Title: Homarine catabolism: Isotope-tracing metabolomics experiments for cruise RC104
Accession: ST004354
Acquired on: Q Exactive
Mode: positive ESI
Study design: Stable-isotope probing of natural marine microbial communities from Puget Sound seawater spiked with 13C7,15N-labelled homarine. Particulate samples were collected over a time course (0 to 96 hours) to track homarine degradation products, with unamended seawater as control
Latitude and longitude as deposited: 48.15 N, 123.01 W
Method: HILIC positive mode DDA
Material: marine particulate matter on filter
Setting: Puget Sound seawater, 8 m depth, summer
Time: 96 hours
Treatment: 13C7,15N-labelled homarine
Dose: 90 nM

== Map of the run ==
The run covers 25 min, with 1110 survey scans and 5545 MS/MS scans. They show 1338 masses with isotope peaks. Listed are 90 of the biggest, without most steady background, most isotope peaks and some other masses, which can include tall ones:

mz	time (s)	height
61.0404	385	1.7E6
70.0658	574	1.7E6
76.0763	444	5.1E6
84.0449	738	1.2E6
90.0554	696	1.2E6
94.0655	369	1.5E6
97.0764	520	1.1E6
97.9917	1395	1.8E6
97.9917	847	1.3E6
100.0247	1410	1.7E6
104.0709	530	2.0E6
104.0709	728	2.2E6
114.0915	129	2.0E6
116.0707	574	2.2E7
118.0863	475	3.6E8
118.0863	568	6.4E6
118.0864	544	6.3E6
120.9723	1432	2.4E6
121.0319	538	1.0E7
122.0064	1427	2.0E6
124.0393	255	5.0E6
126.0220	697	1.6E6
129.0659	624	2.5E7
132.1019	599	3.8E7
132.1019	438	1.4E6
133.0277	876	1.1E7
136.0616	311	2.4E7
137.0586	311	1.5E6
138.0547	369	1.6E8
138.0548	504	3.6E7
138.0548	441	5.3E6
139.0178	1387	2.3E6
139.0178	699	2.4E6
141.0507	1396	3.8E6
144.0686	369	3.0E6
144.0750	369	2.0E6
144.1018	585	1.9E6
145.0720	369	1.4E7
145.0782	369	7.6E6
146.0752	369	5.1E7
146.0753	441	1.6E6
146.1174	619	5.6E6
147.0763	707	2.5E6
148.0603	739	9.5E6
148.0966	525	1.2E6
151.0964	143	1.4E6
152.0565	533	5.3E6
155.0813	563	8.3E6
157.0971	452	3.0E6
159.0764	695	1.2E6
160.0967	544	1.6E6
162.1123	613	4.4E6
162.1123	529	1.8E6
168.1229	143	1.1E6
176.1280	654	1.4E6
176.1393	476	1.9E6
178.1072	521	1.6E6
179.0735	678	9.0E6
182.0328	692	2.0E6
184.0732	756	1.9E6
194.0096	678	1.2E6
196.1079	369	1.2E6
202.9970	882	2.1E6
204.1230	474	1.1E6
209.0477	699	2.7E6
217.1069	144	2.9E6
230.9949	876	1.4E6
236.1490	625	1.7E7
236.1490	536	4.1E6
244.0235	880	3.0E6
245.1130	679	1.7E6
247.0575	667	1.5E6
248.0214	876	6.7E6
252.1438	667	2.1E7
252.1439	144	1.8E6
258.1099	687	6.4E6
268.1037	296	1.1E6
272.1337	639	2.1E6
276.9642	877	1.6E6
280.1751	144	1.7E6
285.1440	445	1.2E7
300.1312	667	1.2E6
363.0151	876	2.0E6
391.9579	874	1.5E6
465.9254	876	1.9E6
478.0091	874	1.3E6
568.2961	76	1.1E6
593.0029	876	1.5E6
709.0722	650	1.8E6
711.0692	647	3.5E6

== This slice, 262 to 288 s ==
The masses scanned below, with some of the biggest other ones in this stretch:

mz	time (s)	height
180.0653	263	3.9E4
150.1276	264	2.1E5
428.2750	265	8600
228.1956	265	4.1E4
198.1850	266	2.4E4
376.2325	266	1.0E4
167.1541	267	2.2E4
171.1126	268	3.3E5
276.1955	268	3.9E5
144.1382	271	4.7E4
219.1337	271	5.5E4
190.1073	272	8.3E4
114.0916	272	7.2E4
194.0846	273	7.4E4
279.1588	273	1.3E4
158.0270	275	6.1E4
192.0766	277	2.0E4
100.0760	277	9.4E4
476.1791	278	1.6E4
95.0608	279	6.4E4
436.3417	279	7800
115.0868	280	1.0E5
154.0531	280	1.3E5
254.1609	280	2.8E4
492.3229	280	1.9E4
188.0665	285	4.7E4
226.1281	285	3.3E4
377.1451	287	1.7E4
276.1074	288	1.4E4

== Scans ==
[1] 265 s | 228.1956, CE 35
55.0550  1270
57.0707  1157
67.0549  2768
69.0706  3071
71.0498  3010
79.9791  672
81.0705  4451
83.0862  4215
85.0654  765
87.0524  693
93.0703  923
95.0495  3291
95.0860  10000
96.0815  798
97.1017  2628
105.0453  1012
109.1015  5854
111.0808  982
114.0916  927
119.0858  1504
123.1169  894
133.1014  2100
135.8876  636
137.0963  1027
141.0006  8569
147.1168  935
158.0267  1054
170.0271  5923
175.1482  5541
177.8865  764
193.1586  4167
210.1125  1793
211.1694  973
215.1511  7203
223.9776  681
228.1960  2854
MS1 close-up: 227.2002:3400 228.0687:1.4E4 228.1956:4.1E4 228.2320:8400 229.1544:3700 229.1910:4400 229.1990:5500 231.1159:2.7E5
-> Ion formula C13H26NO2+; adduct and structure open. (p = 1.00).
Peak formulas, by exact mass: 228.1960 precursor; 211.1694 C13H23O2+ (NH3 lost); 193.1586 C13H21O+ (H2O + NH3 lost); 175.1482 C13H19+ (2 H2O + NH3 lost); 147.1168 C11H15+; 133.1014 C10H13+; 123.1169 C9H15+; 119.0858 C9H11+; 114.0916 C6H12NO+; 111.0808 C7H11O+; 109.1015 C8H13+; 97.1017 C7H13+; 96.0815 C6H10N+; 95.0860 C7H11+; 95.0495 C6H7O+; 93.0703 C7H9+; 85.0654 C5H9O+; 83.0862 C6H11+; 81.0705 C6H9+; 71.0498 C4H7O+; 69.0706 C5H9+; 67.0549 C5H7+; 57.0707 C4H9+; 55.0550 C4H7+

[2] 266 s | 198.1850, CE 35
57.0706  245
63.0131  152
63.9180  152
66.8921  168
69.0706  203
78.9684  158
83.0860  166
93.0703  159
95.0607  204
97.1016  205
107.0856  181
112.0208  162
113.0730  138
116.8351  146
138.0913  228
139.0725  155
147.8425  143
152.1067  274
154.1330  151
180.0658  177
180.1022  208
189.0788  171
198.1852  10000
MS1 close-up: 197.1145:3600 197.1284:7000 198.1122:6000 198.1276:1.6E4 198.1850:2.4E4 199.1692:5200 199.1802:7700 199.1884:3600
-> Ion formula probably C12H24NO+. The spectrum may be mixed.

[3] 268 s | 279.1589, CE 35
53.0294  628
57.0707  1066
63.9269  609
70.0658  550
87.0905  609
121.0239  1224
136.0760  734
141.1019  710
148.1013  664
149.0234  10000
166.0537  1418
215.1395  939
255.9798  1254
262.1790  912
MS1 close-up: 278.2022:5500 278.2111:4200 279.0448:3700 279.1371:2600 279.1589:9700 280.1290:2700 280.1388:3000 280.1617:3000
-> Ion formula C16H23O4+; adduct and structure open. (p = 0.99).
Peak formulas, by exact mass: 149.0234 C8H5O3+; 57.0707 C4H9+
Structure candidates for C16H22O4 [M+H]+, most likely first: O=C1CCC2(CC1)OOC1(O2)C2CC3CC(C2)CC1C3, p=36%; Dibutyl phthalate, CCCCOC(=O)c1ccccc1C(=O)OCCCC, p=29%; Diisobutyl phthalate, CC(C)COC(=O)c1ccccc1C(=O)OCC(C)C, p=7%; other, p=28%

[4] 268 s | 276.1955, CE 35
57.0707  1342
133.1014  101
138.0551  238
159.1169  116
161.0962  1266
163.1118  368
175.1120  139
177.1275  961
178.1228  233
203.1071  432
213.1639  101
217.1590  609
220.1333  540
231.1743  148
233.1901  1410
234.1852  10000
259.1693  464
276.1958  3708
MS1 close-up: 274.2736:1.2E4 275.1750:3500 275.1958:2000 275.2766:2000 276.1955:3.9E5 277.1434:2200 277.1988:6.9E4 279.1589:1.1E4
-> Ion formula C17H26NO2+; adduct and structure open. (p = 0.93).
Peak formulas, by exact mass: 276.1958 precursor; 259.1693 C17H23O2+ (NH3 lost); 234.1852 C15H24NO+ (C2H2O lost); 233.1901 C16H25O+ (HNCO lost); 220.1333 C13H18NO2+ (C4H8 lost); 217.1590 C15H21O+ (C2H5NO lost); 203.1071 C13H15O2+ (C4H11N lost); 177.1275 C12H17O+ (C5H9NO lost); 161.0962 C11H13O+; 57.0707 C4H9+

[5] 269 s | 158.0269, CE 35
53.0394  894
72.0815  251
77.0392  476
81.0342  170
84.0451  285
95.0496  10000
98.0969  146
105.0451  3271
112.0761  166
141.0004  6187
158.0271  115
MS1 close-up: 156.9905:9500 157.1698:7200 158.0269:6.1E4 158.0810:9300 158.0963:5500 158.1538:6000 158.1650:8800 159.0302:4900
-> Level 2: Benzenesulfonamide | C6H7NO2S | [M+H]+ | N=S(=O)(O)c1ccccc1 A positional isomer or stereoisomer could give the same spectrum.
Peak formulas, by exact mass: 158.0271 precursor; 141.0004 C6H5O2S+ (NH3 lost); 95.0496 C6H7O+ (HNOS lost); 81.0342 C5H5O+ (CH3NOS lost); 77.0392 C6H5+ phenyl; 53.0394 C4H5+

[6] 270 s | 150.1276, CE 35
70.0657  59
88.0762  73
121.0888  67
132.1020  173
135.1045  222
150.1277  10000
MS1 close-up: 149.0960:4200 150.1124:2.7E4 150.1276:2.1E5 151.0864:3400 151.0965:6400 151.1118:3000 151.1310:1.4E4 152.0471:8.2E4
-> Ion formula C10H16N+; adduct and structure open. (p = 0.92).
Peak formulas, by exact mass: 150.1277 precursor; 135.1045 C9H13N+•; 121.0888 C8H11N+•; 70.0657 C4H8N+ (C6H8 lost)

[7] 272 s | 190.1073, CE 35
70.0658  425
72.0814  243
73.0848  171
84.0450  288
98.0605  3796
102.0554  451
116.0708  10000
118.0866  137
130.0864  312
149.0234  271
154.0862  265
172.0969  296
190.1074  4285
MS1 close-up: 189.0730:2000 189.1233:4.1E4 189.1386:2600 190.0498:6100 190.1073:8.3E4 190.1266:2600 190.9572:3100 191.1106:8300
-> Ion formula C8H16NO4+; adduct and structure open. (p = 1.00).
Peak formulas, by exact mass: 190.1074 precursor; 116.0708 C5H10NO2+ (C3H6O2 lost); 102.0554 C4H8NO2+ (C4H8O2 lost); 98.0605 C5H8NO+ (C3H8O3 lost); 70.0658 C4H8N+

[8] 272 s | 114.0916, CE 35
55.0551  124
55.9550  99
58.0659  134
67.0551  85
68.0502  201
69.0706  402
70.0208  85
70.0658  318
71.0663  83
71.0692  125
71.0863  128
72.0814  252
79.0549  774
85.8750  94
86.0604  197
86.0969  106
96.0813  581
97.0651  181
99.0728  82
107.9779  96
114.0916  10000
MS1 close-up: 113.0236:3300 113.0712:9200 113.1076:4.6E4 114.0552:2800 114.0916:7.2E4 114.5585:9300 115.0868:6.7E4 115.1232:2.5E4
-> [M+H]+ of C6H11NO; best candidate, uncertain: Caprolactam, OC1=NCCCCC1. (p = 0.68).
Peak formulas, by exact mass: 114.0916 precursor; 97.0651 C6H9O+ (NH3 lost); 96.0813 C6H10N+ (H2O lost); 86.0969 C5H12N+ (CO lost); 86.0604 C4H8NO+ (C2H4 lost); 79.0549 C6H7+ (H2O + NH3 lost); 72.0814 C4H10N+ (C2H2O lost); 71.0863 C5H11+ (HNCO lost); 70.0658 C4H8N+ (C2H4O lost); 69.0706 C5H9+ (CH3NO lost); 68.0502 C4H6N+ (C2H6O lost); 67.0551 C5H7+ (CH5NO lost); 58.0659 C3H8N+ (C3H4O lost); 55.0551 C4H7+ (C2H5NO lost)
Structure candidates for C6H11NO [M+H]+, most likely first: Caprolactam, OC1=NCCCCC1, p=68%; other, p=32%

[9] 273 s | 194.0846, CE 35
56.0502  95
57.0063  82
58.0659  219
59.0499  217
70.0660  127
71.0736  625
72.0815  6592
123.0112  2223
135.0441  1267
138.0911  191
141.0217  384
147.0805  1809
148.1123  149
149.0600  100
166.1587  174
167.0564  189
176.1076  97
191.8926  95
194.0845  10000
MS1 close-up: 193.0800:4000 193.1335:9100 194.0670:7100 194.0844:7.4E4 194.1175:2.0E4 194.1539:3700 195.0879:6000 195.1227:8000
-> Ion formula probably C7H16NO3S+. (p = 0.77).
Peak formulas, by exact mass: 194.0845 precursor; 123.0112 C3H7O3S+ (C4H9N lost); 72.0815 C4H10N+

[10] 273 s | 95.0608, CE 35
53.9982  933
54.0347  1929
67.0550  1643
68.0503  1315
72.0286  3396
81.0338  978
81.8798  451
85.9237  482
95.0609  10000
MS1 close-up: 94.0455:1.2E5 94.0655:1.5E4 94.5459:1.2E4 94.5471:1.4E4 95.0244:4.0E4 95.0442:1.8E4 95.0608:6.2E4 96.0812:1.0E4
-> Mass differences fit HCN to 68.0503. The spectrum may be mixed.

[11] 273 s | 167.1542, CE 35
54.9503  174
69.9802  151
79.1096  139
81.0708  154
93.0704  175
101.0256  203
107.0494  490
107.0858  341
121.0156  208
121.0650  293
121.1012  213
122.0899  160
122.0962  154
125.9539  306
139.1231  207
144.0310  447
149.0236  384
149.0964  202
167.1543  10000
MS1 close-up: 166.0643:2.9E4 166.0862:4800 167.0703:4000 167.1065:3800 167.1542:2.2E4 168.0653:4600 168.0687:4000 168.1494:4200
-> Ion formula probably C10H19N2+. This scan alone may not settle the call.

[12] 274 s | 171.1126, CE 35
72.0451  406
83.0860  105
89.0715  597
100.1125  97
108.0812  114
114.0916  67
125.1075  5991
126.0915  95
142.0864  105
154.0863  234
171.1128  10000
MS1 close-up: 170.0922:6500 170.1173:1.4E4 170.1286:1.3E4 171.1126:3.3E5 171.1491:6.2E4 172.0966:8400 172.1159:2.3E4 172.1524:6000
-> Ion formula C8H15N2O2+; adduct and structure open. (p = 1.00).
Peak formulas, by exact mass: 171.1128 precursor; 125.1075 C7H13N2+ (CH2O2 lost); 89.0715 C3H9N2O+ (C5H6O lost); 72.0451 C3H6NO+ (C5H9NO lost)

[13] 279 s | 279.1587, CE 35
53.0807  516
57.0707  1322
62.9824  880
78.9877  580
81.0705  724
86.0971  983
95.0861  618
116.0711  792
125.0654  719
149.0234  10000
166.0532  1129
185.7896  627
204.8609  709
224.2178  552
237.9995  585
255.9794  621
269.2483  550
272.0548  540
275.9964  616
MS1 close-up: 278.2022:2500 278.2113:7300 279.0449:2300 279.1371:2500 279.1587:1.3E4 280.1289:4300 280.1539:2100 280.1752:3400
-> Ion C16H23O4+, likely [M+H]+ of C16H22O4; structure open. (p = 0.86). Likely class: Benzene and substituted derivatives.
Peak formulas, by exact mass: 149.0234 C8H5O3+; 95.0861 C7H11+; 81.0705 C6H9+; 57.0707 C4H9+

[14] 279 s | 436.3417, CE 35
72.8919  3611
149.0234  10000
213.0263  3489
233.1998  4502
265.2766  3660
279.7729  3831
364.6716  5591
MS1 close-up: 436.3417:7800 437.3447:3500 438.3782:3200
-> Ion formula probably C26H46NO4+. (p = 0.74).
Peak formulas, by exact mass: 149.0234 C8H5O3+

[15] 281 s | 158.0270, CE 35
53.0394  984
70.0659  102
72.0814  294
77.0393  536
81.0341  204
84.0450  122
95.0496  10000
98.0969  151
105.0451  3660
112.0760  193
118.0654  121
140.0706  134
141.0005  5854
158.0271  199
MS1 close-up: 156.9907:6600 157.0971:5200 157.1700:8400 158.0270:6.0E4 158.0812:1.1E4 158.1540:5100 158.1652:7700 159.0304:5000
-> Neutral formula C6H7NO2S ([M+H]+); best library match Benzenesulfonamide, SMILES N=S(=O)(O)c1ccccc1. No standard was run, so an isomer is possible.
Peak formulas, by exact mass: 158.0271 precursor; 141.0005 C6H5O2S+ (NH3 lost); 95.0496 C6H7O+ (HNOS lost); 81.0341 C5H5O+ (CH3NOS lost); 77.0393 C6H5+ phenyl; 53.0394 C4H5+

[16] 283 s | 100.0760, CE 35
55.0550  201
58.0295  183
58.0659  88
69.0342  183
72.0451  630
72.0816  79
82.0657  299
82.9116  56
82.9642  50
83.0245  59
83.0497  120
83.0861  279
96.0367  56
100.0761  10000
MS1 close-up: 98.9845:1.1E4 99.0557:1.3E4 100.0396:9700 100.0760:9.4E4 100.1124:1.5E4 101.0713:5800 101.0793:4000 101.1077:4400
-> Ion C5H10NO+, likely [M+H]+ of C5H9NO; structure open. (p = 0.87).
Peak formulas, by exact mass: 100.0761 precursor; 83.0497 C5H7O+ (NH3 lost); 82.0657 C5H8N+ (H2O lost); 72.0816 C4H10N+ (CO lost); 72.0451 C3H6NO+ (C2H4 lost); 69.0342 C4H5O+ (CH5N lost); 58.0659 C3H8N+ (C2H2O lost); 58.0295 C2H4NO+ (C3H6 lost); 55.0550 C4H7+ (CH3NO lost)
Structure candidates for C5H9NO [M+H]+, most likely first: Butyl isocyanate, CCCCN=C=O, p=8%; 4-ethylazetidin-2-one, CCC1CC(=O)N1, p=7%; other, p=85%

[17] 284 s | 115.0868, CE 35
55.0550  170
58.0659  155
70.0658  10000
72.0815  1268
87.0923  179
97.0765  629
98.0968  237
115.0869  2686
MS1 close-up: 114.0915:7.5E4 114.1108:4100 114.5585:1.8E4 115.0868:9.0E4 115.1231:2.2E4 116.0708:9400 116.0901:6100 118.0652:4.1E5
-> Ion formula C5H11N2O+; adduct and structure open. (p = 1.00).
Peak formulas, by exact mass: 115.0869 precursor; 97.0765 C5H9N2+ (H2O lost); 72.0815 C4H10N+ (HNCO lost); 70.0658 C4H8N+ (CH3NO lost)
Structure candidates, most likely first: 3-aminopiperidin-2-one, NC1CCCNC1=O as [M+H]+, p=34%; Ornithine, NCCCC(N)C(=O)O as [M+H-H2O]+, p=28%; prolinamide, NC(=O)C1CCCN1 as [M+H]+, p=7%; other, p=31%

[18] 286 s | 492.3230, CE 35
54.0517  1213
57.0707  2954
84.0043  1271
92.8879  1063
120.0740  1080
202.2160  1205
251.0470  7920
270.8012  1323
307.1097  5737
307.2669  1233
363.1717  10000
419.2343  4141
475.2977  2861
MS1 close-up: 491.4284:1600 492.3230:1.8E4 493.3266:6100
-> Ion C28H47NO4P+, likely [M+NH4]+ of C28H43O4P; structure open.

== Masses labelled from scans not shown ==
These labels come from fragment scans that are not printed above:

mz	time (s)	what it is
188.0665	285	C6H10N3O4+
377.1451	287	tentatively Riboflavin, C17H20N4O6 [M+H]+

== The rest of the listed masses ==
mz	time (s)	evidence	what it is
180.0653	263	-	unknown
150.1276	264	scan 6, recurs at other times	C10H16N+ (perhaps background, or a peak's tail)
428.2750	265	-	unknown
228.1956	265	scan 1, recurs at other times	C13H26NO2+ (perhaps background, or a peak's tail)
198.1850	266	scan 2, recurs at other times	tentatively C12H24NO+ (the spectrum may be mixed) (perhaps background, or a peak's tail)
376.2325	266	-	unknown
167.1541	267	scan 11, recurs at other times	tentatively C10H19N2+ (perhaps background, or a peak's tail)
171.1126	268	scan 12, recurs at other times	C8H15N2O2+ (perhaps background, or a peak's tail)
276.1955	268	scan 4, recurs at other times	C17H26NO2+ (perhaps background, or a peak's tail)
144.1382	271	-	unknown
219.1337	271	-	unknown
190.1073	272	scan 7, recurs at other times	C8H16NO4+ (perhaps background, or a peak's tail)
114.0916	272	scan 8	tentatively Caprolactam, C6H11NO [M+H]+, usually a lab contaminant
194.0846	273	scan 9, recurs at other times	tentatively C7H16NO3S+ (perhaps background, or a peak's tail)
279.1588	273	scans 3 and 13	probably C16H22O4 [M+H]+
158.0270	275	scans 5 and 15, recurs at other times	putatively Benzenesulfonamide, C6H7NO2S [M+H]+ (perhaps background, or a peak's tail)
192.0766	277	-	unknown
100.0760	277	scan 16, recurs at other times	probably C5H9NO [M+H]+ (perhaps background, or a peak's tail)
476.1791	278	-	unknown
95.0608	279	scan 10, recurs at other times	unknown (perhaps background, or a peak's tail)
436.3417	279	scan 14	tentatively C26H46NO4+
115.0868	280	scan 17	C5H11N2O+
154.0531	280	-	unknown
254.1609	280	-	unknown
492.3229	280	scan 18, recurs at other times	probably C28H43O4P [M+NH4]+ (perhaps background, or a peak's tail)
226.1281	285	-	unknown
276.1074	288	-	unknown